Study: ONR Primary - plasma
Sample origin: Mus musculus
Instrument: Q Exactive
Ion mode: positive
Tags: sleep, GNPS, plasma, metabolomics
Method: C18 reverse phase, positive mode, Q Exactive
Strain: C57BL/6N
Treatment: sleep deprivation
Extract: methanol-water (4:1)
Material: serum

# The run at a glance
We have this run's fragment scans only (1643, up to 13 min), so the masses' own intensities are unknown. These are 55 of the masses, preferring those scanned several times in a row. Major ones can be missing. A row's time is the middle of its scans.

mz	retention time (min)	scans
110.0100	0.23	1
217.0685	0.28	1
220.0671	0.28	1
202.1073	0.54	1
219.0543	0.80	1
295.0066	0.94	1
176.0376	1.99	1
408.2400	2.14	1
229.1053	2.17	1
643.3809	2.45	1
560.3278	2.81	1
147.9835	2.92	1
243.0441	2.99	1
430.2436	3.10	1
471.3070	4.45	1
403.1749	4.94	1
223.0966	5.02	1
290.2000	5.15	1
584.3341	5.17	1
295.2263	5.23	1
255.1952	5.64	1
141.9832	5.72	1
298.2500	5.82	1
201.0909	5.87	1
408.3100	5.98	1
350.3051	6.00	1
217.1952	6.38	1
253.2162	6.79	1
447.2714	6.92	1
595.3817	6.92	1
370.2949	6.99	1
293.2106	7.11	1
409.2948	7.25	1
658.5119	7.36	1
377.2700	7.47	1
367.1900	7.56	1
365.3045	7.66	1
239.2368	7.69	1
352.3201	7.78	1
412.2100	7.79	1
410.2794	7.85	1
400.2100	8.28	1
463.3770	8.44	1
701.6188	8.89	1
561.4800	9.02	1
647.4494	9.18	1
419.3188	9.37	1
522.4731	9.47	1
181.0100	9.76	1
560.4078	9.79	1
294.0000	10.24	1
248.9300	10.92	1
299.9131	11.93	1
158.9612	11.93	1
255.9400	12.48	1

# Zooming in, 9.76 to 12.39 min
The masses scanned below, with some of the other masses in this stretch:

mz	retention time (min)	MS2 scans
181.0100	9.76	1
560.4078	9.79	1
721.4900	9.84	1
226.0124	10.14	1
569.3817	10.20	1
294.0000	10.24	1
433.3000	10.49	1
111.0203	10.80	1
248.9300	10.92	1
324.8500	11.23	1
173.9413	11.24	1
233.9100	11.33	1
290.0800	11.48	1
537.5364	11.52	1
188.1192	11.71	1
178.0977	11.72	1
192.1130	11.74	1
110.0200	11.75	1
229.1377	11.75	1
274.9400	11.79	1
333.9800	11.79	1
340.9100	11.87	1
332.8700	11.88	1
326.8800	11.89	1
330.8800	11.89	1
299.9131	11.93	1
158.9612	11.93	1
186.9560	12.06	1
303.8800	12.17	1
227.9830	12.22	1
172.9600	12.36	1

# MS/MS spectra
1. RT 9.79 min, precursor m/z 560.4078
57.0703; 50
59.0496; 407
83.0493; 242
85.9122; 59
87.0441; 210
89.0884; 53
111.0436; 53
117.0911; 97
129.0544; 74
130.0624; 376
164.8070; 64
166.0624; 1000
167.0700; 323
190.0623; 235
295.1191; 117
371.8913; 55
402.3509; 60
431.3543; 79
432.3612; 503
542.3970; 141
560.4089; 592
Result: Losses from the precursor: H2O to 542.3970. Formula candidates: C30H59NO6P+ 0.80; C37H54NO3+ 0.17. The first would be C30H58NO6P as [M+H]+. Assuming C30H59NO6P+: peaks explained: 432.3612 C24H51NO3P+, 166.0624 C5H13NO3P+, 59.0496 C3H7O+.

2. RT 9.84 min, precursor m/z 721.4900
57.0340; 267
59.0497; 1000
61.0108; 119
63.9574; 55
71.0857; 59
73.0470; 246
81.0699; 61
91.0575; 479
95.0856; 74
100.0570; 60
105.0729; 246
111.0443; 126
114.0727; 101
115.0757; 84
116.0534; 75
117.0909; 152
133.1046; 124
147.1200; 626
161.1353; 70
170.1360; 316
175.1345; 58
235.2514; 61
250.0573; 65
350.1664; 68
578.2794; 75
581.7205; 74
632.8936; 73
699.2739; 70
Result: Low-mass fragments fit 117.0909 C6H13O2+, 115.0757 C6H11O2+, 111.0443 C6H7O2+, 59.0497 C3H7O+, 57.0340 C3H5O+.

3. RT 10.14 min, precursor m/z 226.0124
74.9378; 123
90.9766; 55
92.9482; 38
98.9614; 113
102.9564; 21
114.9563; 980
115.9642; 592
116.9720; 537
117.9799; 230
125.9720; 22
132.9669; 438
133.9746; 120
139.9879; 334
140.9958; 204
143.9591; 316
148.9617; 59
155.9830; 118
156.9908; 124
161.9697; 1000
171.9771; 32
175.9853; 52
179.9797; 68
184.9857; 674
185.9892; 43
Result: Reads as inorganic or metal-containing ion. Estimated probability 0.80.

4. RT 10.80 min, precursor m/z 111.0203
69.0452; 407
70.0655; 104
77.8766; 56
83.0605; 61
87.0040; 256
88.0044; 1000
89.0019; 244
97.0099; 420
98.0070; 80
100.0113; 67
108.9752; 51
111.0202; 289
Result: Unknown.

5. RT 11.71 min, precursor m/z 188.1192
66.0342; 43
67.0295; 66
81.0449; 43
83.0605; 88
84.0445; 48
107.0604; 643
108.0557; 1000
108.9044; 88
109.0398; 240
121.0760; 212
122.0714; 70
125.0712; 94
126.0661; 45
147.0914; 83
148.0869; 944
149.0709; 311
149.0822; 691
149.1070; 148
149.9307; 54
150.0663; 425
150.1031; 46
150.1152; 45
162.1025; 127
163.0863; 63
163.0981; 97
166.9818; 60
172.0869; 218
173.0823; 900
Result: Ion formula probably C11H14N3+. The call may need more than this one scan. Estimated probability 0.67.

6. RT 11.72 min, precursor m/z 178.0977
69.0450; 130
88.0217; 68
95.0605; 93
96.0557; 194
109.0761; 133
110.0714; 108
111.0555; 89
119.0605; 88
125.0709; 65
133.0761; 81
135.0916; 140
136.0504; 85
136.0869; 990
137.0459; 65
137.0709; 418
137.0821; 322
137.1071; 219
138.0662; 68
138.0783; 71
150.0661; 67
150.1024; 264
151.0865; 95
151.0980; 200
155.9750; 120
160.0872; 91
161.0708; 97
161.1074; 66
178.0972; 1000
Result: Assigned ions: 150.1024 C8H12N3+, 137.0709 C7H9N2O+, 136.0869 C7H10N3+. Ion formula C9H12N3O+; adduct and structure open. Estimated probability 0.92.

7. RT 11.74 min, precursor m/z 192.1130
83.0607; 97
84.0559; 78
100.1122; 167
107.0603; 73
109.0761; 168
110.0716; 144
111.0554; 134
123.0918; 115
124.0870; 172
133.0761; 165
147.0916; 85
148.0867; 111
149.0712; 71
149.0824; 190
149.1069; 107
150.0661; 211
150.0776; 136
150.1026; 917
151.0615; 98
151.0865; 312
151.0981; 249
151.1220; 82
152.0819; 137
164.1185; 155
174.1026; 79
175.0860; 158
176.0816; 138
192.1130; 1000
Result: Peaks explained: 151.0865 C8H11N2O+, 150.1026 C8H12N3+, 150.0661 C7H8N3O+. Ion formula C10H14N3O+; adduct and structure open. Estimated probability 0.98.

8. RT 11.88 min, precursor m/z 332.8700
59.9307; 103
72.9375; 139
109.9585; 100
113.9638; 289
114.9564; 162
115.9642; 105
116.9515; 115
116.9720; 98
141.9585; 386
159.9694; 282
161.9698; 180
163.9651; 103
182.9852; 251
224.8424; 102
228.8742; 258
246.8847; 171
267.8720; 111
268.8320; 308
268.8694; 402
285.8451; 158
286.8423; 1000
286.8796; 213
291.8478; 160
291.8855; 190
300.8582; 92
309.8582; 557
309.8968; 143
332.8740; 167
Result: Reads as inorganic or metal-containing ion. Estimated probability 0.80.

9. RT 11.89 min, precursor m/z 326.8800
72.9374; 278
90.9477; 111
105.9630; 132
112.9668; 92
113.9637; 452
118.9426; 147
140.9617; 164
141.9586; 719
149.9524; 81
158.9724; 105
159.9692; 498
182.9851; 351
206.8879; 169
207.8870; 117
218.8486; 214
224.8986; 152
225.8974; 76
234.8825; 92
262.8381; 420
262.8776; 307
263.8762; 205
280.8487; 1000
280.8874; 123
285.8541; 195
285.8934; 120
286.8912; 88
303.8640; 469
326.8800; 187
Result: Reads as inorganic or metal-containing ion. Estimated probability 0.80.

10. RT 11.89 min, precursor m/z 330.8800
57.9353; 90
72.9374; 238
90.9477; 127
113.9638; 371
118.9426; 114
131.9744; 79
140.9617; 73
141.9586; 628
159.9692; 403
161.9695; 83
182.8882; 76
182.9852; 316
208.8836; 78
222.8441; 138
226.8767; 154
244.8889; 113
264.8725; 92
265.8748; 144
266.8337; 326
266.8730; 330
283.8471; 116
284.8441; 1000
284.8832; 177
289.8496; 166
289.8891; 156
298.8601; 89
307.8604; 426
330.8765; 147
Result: Reads as inorganic or metal-containing ion. Estimated probability 0.80.

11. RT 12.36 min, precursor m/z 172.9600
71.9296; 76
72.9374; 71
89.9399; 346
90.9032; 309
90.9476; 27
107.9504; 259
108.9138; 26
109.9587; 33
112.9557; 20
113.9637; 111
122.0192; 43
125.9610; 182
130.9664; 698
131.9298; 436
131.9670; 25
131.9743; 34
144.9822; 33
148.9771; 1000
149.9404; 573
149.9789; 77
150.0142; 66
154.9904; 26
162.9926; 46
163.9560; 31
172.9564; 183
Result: Reads as inorganic or metal-containing ion. Estimated probability 0.80.

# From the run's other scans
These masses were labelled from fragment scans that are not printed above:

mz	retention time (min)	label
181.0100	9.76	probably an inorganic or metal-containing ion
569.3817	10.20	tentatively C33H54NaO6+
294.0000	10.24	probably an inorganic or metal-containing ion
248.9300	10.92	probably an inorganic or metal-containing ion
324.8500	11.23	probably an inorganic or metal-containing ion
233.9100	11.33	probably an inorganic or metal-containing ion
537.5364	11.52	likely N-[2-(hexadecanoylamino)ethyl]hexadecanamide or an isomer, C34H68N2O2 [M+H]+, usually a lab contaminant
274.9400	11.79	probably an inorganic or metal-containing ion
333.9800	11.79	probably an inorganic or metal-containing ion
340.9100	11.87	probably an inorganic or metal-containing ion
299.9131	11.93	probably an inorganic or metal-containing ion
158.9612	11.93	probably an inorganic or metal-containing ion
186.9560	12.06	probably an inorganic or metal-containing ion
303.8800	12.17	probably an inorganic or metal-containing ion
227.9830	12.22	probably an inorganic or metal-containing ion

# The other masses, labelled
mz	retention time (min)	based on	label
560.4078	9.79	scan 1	unassigned
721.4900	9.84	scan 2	unassigned
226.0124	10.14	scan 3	probably an inorganic or metal-containing ion
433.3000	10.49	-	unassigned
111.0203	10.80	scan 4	unassigned
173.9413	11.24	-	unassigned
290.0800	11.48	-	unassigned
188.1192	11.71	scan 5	tentatively C11H14N3+
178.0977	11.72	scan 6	C9H12N3O+
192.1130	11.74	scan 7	C10H14N3O+
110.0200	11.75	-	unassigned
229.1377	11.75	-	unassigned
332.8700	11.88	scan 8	probably an inorganic or metal-containing ion
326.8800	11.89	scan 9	probably an inorganic or metal-containing ion
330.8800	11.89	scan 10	probably an inorganic or metal-containing ion
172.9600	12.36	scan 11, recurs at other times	probably an inorganic or metal-containing ion (perhaps background, or a peak's tail)